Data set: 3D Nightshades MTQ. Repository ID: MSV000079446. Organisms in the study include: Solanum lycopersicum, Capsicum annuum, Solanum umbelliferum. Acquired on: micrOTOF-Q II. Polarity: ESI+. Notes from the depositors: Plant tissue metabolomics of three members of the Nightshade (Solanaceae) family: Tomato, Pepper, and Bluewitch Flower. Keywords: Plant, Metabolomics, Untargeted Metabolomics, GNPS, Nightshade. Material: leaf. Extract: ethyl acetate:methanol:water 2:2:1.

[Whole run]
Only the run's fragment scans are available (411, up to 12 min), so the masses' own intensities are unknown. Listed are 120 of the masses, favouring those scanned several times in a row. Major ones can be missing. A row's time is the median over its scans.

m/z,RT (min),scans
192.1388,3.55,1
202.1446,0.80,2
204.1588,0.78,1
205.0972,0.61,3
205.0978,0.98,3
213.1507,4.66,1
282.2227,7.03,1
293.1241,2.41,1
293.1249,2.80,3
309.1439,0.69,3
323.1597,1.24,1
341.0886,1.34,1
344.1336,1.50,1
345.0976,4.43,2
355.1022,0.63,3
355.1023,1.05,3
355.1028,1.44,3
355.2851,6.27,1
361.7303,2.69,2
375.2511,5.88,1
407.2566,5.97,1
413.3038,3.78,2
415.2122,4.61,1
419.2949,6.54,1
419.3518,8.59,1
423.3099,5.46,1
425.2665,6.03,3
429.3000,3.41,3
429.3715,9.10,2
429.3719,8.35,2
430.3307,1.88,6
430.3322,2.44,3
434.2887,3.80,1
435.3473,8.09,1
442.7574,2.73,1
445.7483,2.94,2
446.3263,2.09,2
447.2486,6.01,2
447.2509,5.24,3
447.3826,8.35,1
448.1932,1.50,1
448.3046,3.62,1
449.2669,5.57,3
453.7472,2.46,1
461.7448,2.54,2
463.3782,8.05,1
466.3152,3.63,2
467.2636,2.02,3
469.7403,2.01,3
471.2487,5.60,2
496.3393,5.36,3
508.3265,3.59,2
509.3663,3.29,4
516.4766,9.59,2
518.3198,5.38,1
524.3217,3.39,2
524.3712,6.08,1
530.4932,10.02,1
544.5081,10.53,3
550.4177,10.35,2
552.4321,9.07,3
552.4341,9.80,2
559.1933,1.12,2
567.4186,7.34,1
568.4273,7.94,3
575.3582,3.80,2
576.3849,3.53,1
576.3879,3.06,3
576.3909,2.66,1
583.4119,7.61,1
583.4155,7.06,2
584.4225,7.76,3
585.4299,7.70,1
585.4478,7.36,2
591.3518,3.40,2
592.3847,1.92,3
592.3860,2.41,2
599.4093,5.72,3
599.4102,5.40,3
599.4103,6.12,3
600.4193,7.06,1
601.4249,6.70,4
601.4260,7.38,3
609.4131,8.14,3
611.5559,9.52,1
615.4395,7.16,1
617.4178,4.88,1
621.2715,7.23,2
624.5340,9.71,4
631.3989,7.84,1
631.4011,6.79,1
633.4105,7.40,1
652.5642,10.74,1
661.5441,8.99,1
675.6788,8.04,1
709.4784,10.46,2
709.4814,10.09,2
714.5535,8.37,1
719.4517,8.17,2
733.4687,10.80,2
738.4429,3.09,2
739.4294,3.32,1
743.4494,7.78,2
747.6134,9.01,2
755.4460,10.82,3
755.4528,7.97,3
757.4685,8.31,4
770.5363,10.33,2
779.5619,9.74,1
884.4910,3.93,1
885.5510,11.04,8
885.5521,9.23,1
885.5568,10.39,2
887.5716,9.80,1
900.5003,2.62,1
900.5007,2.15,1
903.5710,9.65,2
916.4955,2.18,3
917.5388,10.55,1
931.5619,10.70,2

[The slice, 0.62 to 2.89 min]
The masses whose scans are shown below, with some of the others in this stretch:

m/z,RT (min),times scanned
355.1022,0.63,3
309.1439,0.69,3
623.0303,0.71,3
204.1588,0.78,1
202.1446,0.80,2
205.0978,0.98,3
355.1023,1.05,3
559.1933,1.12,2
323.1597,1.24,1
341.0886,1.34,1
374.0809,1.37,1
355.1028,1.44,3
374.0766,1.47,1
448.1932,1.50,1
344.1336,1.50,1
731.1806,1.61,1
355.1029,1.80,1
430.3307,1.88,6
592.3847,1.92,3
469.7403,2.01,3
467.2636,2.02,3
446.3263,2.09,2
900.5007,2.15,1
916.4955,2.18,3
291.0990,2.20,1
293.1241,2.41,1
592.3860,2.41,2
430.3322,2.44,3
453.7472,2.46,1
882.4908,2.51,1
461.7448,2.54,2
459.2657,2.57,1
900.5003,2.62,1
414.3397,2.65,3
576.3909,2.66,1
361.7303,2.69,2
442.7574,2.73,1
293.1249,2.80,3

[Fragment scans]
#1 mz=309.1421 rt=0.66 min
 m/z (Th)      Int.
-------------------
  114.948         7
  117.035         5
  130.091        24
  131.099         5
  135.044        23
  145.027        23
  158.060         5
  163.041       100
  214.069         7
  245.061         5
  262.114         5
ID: Formula: undetermined. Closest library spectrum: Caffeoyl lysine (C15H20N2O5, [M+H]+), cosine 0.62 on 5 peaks; too weak to name it.

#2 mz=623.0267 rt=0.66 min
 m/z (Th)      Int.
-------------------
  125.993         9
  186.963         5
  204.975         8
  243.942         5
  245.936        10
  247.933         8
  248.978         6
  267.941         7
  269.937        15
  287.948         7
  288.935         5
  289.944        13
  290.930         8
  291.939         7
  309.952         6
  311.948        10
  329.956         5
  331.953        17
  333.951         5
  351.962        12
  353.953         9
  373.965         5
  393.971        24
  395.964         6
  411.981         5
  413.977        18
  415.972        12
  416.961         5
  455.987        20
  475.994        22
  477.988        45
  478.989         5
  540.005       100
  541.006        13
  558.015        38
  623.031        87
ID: Likely inorganic or metal-containing ion.

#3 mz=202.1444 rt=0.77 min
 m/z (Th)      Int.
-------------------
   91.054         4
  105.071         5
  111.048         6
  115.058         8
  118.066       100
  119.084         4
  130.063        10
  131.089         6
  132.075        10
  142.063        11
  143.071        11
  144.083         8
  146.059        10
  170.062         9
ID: Mass differences fit C3H9N to 143.071. Candidate ion formulas, none certain: C10H20NO3+, score 0.29. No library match.

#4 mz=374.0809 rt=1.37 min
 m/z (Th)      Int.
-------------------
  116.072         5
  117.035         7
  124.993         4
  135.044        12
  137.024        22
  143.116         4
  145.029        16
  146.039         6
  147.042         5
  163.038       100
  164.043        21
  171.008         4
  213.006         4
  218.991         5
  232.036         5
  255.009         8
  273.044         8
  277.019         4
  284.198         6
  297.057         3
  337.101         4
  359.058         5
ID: Candidate ion formulas, none certain: C17H16N3O5S+, score 0.55. If right, neutral C17H15N3O5S, [M+H]+. Under C17H16N3O5S+: assigned ions: 255.009 C9H7N2O5S+, 232.036 C10H6N3O4+, 163.038 C4H7N2O5+, 147.042 C4H7N2O4+, 146.039 C4H8N3OS+, 145.029 C9H5O2+, 137.024 C7H5O3+, 135.044 C8H7O2+, 117.035 C8H5O+, 116.072 C5H10NO2+. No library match.

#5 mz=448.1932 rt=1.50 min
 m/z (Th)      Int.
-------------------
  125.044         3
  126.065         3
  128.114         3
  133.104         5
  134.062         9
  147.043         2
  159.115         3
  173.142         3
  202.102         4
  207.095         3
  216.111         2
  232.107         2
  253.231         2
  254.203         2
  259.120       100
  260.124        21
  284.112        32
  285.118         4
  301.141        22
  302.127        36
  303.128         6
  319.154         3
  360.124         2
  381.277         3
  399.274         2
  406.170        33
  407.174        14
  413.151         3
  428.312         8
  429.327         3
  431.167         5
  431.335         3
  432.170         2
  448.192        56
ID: [M+H]+ of C19H25N7O6; best candidate, uncertain: NC1=NC2NCC(CNc3ccc(C(=O)NC(CCC(=O)O)C(=O)O)cc3)NC2C(=O)N1. Class: Carboxylic acids and derivatives.
Annotated peaks: 133.104: C10H13+ | 134.062: C8H8NO+ | 302.127: C14H16N5O3+ (C5H10N2O3 lost) | 406.170: C18H24N5O6+ (CH2N2 lost) | 431.167: C19H23N6O6+ (NH3 lost) | 448.192: C19H26N7O6+ precursor
Ranked candidates for C19H25N7O6 [M+H]+: NC1=NC2NCC(CNc3ccc(C(=O)NC(CCC(=O)O)C(=O)O)cc3)NC2C(=O)N1: 55% | other: 45%

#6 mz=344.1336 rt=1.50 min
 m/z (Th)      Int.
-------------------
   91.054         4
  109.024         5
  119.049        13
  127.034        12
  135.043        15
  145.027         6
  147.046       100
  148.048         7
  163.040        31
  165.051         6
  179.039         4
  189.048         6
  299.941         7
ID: Tentatively Coumaroyl Hexoside, O=C(C=Cc1ccc(O)cc1)OC1OC(CO)C(O)C(O)C1O or a related isomer (C15H18O8, [M+NH4]+). Class: Cinnamic acids and derivatives.
Annotated peaks: 91.054: C7H7+ | 119.049: C8H7O+ | 135.043: C8H7O2+ | 147.046: C9H7O2+ (C6H15NO6 lost) | 163.040: C9H7O3+ (C6H15NO5 lost)

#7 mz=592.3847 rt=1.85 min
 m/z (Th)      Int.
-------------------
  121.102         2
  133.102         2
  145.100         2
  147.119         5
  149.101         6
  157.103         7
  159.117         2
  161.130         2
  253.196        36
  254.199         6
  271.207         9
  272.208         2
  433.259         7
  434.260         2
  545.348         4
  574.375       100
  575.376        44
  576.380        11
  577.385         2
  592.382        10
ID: C33H54NO8+; most likely C33H53NO8 as [M+H]+. No structure assigned. Class: Steroids and steroid derivatives.
Annotated peaks: 147.119: C11H15+ | 157.103: C12H13+ | 253.196: C19H25+ | 271.207: C19H27O+ | 433.259: C25H37O6+ (C8H17NO2 lost) | 545.348: C32H49O7+ (CH5NO lost) | 574.375: C33H52NO7+ (H2O lost) | 592.382: C33H54NO8+ precursor

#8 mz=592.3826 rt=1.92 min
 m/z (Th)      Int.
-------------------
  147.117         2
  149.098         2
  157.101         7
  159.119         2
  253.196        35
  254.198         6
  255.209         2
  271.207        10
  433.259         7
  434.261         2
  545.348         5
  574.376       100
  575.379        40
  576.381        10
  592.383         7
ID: C33H54NO8+; most likely C33H53NO8 as [M+H]+. No structure assigned.
Annotated peaks: 157.101: C12H13+ | 253.196: C19H25+ | 271.207: C19H27O+ | 433.259: C25H37O6+ (C8H17NO2 lost) | 545.348: C32H49O7+ (CH5NO lost) | 574.376: C33H52NO7+ (H2O lost) | 592.383: C33H54NO8+ precursor

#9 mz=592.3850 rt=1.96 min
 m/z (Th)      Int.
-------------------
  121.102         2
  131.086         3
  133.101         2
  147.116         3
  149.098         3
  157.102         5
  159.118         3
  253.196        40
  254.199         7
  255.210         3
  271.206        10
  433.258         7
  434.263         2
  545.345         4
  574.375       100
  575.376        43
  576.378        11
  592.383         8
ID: C33H54NO8+; most likely C33H53NO8 as [M+H]+. No structure assigned.
Annotated peaks: 157.102: C12H13+ | 253.196: C19H25+ | 271.206: C19H27O+ | 433.258: C25H37O6+ (C8H17NO2 lost) | 545.345: C32H49O7+ (CH5NO lost) | 574.375: C33H52NO7+ (H2O lost) | 592.383: C33H54NO8+ precursor

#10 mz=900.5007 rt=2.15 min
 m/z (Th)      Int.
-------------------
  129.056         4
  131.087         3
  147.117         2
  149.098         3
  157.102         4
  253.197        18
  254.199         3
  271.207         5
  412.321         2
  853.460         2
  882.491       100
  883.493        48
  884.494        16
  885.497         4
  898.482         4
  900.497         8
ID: Tentatively CC1CNC2(OC3CC4C5CC=C6CC(OC7OC(CO)C(O)C(OC8OC(CO)C(O)C(O)C8O)C7OC7OC(C)C(O)C(O)C7O)CCC6(C)C5CCC4(C)C3C2C)C(O)C1 or a related isomer (C45H73NO17, [M+H]+). Class: Steroids and steroid derivatives.
Annotated peaks: 157.102: C12H13+ | 253.197: C19H25+ | 271.207: C19H27O+ | 882.491: C45H72NO16+ (H2O lost) | 900.497: C45H74NO17+ precursor

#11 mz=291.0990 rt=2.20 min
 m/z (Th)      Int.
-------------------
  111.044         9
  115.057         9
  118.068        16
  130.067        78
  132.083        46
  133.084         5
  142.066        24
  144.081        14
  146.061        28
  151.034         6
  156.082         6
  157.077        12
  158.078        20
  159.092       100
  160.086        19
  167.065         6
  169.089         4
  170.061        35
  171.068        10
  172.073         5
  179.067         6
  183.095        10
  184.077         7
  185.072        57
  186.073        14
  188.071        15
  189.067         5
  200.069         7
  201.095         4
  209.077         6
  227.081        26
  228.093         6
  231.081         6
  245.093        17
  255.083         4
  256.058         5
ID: [M+H]+ of C14H14N2O5; best candidate, uncertain: Malonyltryptophan, O=C(O)CC(=O)NC(Cc1c[nH]c2ccccc12)C(=O)O.
Annotated peaks: 111.044: C6H7O2+ (C8H8N2O3 lost) | 115.057: C9H7+ (C5H8N2O5 lost) | 130.067: C9H8N+ (C5H7NO5 lost) | 132.083: C9H10N+ (C5H5NO5 lost) | 142.066: C10H8N+ (C4H7NO5 lost) | 144.081: C10H10N+ (C4H5NO5 lost) | 146.061: C9H8NO+ (C5H7NO4 lost) | 156.082: C11H10N+ (C3H5NO5 lost) | 157.077: C10H9N2+ (C4H6O5 lost) | 159.092: C10H11N2+ (C4H4O5 lost) | 170.061: C11H8NO+ (C3H7NO4 lost) | 184.077: C12H10NO+ (C2H5NO4 lost) | 185.072: C11H9N2O+ (C3H6O4 lost) | 188.071: C11H10NO2+ (C3H5NO3 lost) | 189.067: C10H9N2O2+ (C4H6O3 lost) | 227.081: C13H11N2O2+ (CH2O2 + H2O lost) | 231.081: C12H11N2O3+ (C2H4O2 lost) | 245.093: C13H13N2O3+ (CH2O2 lost)
Ranked candidates for C14H14N2O5 [M+H]+: Malonyltryptophan, O=C(O)CC(=O)NC(Cc1c[nH]c2ccccc12)C(=O)O: 65% | other: 35%

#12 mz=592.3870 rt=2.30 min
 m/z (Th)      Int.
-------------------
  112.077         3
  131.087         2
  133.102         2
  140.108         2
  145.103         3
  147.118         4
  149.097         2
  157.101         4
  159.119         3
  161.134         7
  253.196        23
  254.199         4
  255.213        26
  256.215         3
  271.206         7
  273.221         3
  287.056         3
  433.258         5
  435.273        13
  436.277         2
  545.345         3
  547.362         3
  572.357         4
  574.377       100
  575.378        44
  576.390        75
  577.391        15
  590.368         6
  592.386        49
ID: C33H54NO8+; most likely C33H53NO8 as [M+H]+. No structure assigned. Class: Steroids and steroid derivatives.
Annotated peaks: 147.118: C11H15+ | 157.101: C12H13+ | 161.134: C12H17+ | 253.196: C19H25+ | 255.213: C19H27+ | 271.206: C19H27O+ | 433.258: C25H37O6+ (C8H17NO2 lost) | 435.273: C25H39O6+ (C8H15NO2 lost) | 574.377: C33H52NO7+ (H2O lost) | 592.386: C33H54NO8+ precursor

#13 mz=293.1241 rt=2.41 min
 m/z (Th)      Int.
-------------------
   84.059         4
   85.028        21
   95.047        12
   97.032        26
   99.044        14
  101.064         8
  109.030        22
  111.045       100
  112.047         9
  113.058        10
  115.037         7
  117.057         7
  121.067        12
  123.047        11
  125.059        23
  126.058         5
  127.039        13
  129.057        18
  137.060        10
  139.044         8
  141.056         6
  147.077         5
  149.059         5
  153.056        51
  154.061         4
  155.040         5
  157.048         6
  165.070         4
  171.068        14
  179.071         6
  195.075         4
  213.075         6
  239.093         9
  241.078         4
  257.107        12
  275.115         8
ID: Ion formula probably C12H21O8+.
Annotated peaks: 85.028: C4H5O2+ | 99.044: C5H7O2+ (C7H14O6 lost) | 109.030: C6H5O2+ | 111.045: C6H7O2+ (C6H14O6 lost) | 117.057: C5H9O3+ (C7H12O5 lost) | 121.067: C8H9O+ | 125.059: C7H9O2+ (C5H12O6 lost) | 127.039: C6H7O3+ (C6H14O5 lost) | 129.057: C6H9O3+ (C6H12O5 lost) | 137.060: C8H9O2+ | 141.056: C7H9O3+ (C5H12O5 lost) | 149.059: C9H9O2+ | 153.056: C8H9O3+ | 171.068: C8H11O4+ (C4H10O4 lost) | 179.071: C10H11O3+ | 213.075: C10H13O5+ | 239.093: C12H15O5+ (3 H2O lost) | 275.115: C12H19O7+ (H2O lost)

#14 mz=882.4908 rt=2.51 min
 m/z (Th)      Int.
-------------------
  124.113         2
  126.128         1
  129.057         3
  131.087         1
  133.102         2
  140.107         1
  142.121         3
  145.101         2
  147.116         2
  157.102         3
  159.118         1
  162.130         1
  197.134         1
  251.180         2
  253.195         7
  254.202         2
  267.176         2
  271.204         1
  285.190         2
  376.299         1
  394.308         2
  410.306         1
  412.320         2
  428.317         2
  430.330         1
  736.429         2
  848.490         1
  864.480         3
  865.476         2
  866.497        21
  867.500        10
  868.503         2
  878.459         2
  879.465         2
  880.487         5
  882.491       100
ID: Ion formula probably C45H72NO16+.

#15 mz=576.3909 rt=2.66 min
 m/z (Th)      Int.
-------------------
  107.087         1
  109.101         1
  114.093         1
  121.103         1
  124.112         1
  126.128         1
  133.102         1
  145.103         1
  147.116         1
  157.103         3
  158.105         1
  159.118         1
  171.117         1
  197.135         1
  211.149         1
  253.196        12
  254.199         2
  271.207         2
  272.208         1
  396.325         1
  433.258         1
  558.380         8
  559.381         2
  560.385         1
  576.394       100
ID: Tentatively 3beta-{O-glucopyranosyloxy}-22alphaN-spirosol-5-ene, CC1CCC2(NC1)OC1CC3C4CC=C5CC(OC6OC(CO)C(O)C(O)C6O)CCC5(C)C4CCC3(C)C1C2C or a related isomer (C33H53NO7, [M+H]+). Class: Steroids and steroid derivatives.
Annotated peaks: 107.087: C8H11+ | 109.101: C8H13+ | 114.093: C6H12NO+ | 121.103: C9H13+ | 124.112: C8H14N+ | 126.128: C8H16N+ | 133.102: C10H13+ | 145.103: C11H13+ | 147.116: C11H15+ | 157.103: C12H13+ | 159.118: C12H15+ | 171.117: C13H15+ | 197.135: C15H17+ | 211.149: C16H19+ | 253.196: C19H25+ | 271.207: C19H27O+ | 433.258: C25H37O6+ (C8H17NO lost) | 558.380: C33H52NO6+ (H2O lost) | 576.394: C33H54NO7+ precursor

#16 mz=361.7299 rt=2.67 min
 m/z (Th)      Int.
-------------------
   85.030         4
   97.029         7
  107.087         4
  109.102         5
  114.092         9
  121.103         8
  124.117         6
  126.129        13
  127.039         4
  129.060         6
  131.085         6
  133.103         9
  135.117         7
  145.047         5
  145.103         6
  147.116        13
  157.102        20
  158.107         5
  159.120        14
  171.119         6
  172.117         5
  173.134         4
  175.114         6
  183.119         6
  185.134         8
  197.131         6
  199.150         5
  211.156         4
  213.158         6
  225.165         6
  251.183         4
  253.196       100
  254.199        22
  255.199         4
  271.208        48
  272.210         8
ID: Low-mass fragments fit 126.129 C8H16N+, 121.103 C9H13+. Formula: undetermined. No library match.

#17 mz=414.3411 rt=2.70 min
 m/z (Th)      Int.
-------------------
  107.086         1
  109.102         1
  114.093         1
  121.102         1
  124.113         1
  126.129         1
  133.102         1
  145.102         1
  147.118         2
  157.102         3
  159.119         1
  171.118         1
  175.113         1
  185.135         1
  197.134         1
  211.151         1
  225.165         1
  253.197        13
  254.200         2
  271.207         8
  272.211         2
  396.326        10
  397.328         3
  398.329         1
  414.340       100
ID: Likely Solasodine, CC1CCC2(NC1)OC1CC3C4CC=C5CC(O)CCC5(C)C4CCC3(C)C1C2C (C27H43NO2, [M+H]+). Class: Steroids and steroid derivatives.
Annotated peaks: 107.086: C8H11+ | 109.102: C8H13+ | 114.093: C6H12NO+ | 121.102: C9H13+ | 124.113: C8H14N+ | 126.129: C8H16N+ | 133.102: C10H13+ | 145.102: C11H13+ | 147.118: C11H15+ | 157.102: C12H13+ | 159.119: C12H15+ | 171.118: C13H15+ | 175.113: C12H15O+ | 185.135: C14H17+ | 197.134: C15H17+ | 211.151: C16H19+ | 253.197: C19H25+ (C8H19NO2 lost) | 271.207: C19H27O+ (C8H17NO lost) | 396.326: C27H42NO+ (H2O lost) | 414.340: C27H44NO2+ precursor
Ranked candidates for C27H43NO2 [M+H]+: Solasodine, CC1CCC2(NC1)OC1CC3C4CC=C5CC(O)CCC5(C)C4CCC3(C)C1C2C: 72% | CC1=C(CCC(C)CN)OC2CC3C4CC=C5CC(O)CCC5(C)C4CCC3(C)C12: 5% | CC1CCC2(NC1)OC1CC3C4CC=C5CC(O)CCC5(C)C4CCC3C1(C)C2C: 3% | CC1CCC2(NC1)OC1CC3C4CCC5CCC=C(O)C5(C)C4CCC3(C)C1C2C: 3% | other: 17%

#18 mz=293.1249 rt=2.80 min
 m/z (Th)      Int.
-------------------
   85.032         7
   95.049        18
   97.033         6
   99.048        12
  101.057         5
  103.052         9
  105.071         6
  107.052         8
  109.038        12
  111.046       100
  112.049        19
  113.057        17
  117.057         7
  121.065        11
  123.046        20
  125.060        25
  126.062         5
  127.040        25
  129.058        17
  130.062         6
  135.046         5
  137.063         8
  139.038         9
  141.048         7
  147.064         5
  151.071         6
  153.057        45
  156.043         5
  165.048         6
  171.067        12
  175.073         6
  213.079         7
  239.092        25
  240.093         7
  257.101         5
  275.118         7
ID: Ion formula probably C12H21O8+. This scan alone may not settle the call.
Annotated peaks: 95.049: C6H7O+ (C6H14O7 lost) | 105.071: C8H9+ | 111.046: C6H7O2+ (C6H14O6 lost) | 117.057: C5H9O3+ (C7H12O5 lost) | 121.065: C8H9O+ | 123.046: C7H7O2+ | 125.060: C7H9O2+ (C5H12O6 lost) | 127.040: C6H7O3+ (C6H14O5 lost) | 135.046: C8H7O2+ | 139.038: C7H7O3+ | 147.064: C6H11O4+ (C6H10O4 lost) | 153.057: C8H9O3+ | 171.067: C8H11O4+ (C4H10O4 lost) | 213.079: C10H13O5+ | 239.092: C12H15O5+ (3 H2O lost) | 257.101: C12H17O6+ (2 H2O lost)
Ranked candidates for C12H22O9 [M+H-H2O]+: CC1OC(C2(O)OC(C)C(O)C(O)C2O)C(O)C(O)C1O: 18% | alpha-Rha-(1->2)-Rha, CC1OC(OC2C(O)OC(C)C(O)C2O)C(O)C(O)C1O: 3% | other: 79%

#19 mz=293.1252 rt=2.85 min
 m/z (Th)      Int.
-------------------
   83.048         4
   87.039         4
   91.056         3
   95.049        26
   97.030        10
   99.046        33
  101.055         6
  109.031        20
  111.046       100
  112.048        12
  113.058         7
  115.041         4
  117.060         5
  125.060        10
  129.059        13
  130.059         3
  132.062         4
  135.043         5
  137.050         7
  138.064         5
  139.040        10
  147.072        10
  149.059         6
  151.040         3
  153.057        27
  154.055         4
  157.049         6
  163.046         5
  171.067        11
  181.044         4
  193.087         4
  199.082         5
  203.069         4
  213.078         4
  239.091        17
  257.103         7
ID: Ion formula probably C12H21O8+.
Annotated peaks: 95.049: C6H7O+ (C6H14O7 lost) | 97.030: C5H5O2+ (C7H16O6 lost) | 99.046: C5H7O2+ (C7H14O6 lost) | 109.031: C6H5O2+ | 111.046: C6H7O2+ (C6H14O6 lost) | 115.041: C5H7O3+ (C7H14O5 lost) | 125.060: C7H9O2+ (C5H12O6 lost) | 139.040: C7H7O3+ | 149.059: C9H9O2+ | 153.057: C8H9O3+ | 157.049: C7H9O4+ (C5H12O4 lost) | 171.067: C8H11O4+ (C4H10O4 lost) | 193.087: C11H13O3+ | 199.082: C6H15O7+ (C6H6O lost) | 213.078: C10H13O5+ | 239.091: C12H15O5+ (3 H2O lost) | 257.103: C12H17O6+ (2 H2O lost)

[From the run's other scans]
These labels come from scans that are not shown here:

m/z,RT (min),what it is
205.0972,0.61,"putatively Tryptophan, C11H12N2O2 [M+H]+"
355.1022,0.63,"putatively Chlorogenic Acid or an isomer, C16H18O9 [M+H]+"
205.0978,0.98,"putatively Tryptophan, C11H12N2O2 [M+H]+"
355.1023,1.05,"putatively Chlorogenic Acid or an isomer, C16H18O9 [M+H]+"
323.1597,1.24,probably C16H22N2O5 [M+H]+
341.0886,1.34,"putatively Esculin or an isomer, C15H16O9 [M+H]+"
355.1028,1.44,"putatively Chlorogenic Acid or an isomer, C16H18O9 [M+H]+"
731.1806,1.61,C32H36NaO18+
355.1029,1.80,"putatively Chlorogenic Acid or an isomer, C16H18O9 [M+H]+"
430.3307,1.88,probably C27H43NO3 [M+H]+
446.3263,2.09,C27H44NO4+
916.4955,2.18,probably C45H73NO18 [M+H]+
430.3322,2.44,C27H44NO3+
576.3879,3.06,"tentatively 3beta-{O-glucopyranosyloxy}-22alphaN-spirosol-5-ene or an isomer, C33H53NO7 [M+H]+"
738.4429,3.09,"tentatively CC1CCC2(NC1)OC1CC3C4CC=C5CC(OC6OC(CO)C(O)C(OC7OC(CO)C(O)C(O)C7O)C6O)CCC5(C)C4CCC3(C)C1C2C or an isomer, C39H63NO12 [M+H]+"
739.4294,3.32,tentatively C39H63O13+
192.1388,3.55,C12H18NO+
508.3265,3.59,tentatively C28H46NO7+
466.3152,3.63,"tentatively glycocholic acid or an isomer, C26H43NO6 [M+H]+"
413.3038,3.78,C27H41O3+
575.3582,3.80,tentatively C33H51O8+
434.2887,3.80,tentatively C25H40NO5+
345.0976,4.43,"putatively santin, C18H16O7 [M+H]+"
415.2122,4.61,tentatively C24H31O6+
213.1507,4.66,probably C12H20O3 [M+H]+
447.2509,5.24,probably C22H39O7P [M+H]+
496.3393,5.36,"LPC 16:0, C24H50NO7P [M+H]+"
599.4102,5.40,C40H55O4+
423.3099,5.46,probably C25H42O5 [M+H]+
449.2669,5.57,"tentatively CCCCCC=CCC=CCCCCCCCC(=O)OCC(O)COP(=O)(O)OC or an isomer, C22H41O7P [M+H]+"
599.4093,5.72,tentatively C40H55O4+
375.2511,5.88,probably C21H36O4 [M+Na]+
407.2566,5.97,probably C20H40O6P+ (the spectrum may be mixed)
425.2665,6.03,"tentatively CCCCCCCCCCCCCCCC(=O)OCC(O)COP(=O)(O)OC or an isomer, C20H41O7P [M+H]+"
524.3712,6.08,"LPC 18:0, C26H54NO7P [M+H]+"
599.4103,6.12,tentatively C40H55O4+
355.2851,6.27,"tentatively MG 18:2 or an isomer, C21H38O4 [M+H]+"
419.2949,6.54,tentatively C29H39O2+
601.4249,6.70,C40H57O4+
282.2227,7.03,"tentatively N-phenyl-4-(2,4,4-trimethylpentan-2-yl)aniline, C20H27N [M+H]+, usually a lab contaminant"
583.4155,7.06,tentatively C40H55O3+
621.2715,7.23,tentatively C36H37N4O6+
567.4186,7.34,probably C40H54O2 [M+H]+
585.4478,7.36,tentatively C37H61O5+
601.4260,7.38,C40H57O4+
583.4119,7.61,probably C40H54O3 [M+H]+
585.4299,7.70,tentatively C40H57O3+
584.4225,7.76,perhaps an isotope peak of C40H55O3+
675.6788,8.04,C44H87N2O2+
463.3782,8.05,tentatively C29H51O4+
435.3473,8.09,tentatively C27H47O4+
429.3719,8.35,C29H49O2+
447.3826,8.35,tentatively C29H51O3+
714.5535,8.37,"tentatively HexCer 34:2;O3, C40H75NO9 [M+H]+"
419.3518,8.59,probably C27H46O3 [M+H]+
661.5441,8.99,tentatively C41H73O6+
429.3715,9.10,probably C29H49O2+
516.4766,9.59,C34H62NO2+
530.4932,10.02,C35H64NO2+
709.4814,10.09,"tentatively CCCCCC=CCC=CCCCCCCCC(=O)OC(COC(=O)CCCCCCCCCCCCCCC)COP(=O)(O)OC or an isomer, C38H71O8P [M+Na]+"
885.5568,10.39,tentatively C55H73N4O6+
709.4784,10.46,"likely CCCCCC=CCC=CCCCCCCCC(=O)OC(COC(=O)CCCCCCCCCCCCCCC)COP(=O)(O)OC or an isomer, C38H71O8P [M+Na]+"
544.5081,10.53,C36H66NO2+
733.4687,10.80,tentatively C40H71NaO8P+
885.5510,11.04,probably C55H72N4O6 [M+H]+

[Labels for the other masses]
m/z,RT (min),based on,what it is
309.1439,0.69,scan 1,unassigned
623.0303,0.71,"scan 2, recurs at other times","probably an inorganic or metal-containing ion (perhaps background, or a peak's tail)"
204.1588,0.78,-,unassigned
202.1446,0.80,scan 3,unassigned
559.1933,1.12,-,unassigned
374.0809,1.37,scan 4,unassigned
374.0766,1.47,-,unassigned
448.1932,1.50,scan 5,"tentatively NC1=NC2NCC(CNc3ccc(C(=O)NC(CCC(=O)O)C(=O)O)cc3)NC2C(=O)N1, C19H25N7O6 [M+H]+"
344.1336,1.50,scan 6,"tentatively Coumaroyl Hexoside or an isomer, C15H18O8 [M+NH4]+"
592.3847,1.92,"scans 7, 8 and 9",probably C33H53NO8 [M+H]+
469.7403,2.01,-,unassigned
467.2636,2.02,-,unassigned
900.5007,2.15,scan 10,"tentatively CC1CNC2(OC3CC4C5CC=C6CC(OC7OC(CO)C(O)C(OC8OC(CO)C(O)C(O)C8O)C7OC7OC(C)C(O)C(O)C7O)CCC6(C)C5CCC4(C)C3C2C)C(O)C1 or an isomer, C45H73NO17 [M+H]+"
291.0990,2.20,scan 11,"tentatively Malonyltryptophan, C14H14N2O5 [M+H]+"
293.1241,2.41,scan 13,tentatively C12H21O8+
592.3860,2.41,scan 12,probably C33H53NO8 [M+H]+
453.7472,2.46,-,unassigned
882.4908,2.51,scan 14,tentatively C45H72NO16+
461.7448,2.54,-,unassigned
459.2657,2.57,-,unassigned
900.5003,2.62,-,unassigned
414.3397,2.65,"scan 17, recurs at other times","likely Solasodine, C27H43NO2 [M+H]+ (perhaps background, or a peak's tail)"
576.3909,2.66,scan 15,"tentatively 3beta-{O-glucopyranosyloxy}-22alphaN-spirosol-5-ene or an isomer, C33H53NO7 [M+H]+"
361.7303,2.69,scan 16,unassigned
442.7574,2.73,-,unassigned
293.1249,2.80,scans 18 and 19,tentatively C12H21O8+
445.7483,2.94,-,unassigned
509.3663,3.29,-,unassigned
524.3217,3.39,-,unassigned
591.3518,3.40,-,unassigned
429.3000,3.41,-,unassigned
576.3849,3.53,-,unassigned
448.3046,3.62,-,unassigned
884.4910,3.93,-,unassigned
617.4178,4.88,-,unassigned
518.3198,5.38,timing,probably [M+Na]+ of the molecule that gives 496.3393 (LPC 16:0)
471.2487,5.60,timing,probably [M+Na]+ of the molecule that gives 449.2669 (tentatively CCCCCC=CCC=CCCCCCCCC(=O)OCC(O)COP(=O)(O)OC or an isomer)
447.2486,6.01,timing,probably [M+Na]+ of the molecule that gives 425.2665 (tentatively CCCCCCCCCCCCCCCC(=O)OCC(O)COP(=O)(O)OC or an isomer)
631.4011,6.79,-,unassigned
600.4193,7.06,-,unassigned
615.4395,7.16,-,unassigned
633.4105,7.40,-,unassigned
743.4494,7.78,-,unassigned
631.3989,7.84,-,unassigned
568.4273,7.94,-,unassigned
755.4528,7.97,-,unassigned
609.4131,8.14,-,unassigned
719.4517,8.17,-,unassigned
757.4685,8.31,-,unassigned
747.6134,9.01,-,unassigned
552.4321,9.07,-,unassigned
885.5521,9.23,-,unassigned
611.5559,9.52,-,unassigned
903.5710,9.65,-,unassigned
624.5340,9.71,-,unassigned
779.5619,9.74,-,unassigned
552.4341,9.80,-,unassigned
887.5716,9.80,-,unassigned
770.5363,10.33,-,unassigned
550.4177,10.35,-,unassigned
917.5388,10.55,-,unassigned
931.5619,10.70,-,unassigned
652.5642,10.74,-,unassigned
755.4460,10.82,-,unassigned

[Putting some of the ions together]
- At 5.36 min, 2 masses probably come from one molecule, LPC 16:0 (C24H50NO7P): 496.3393 [M+H]+ and 518.3198 [M+Na]+.
- At 5.57 min, 2 masses probably come from one molecule, tentatively CCCCCC=CCC=CCCCCCCCC(=O)OCC(O)COP(=O)(O)OC or an isomer (C22H41O7P): 449.2669 [M+H]+ and 471.2487 [M+Na]+.
- At 6.03 min, 2 masses probably come from one molecule, tentatively CCCCCCCCCCCCCCCC(=O)OCC(O)COP(=O)(O)OC or an isomer (C20H41O7P): 425.2665 [M+H]+ and 447.2486 [M+Na]+.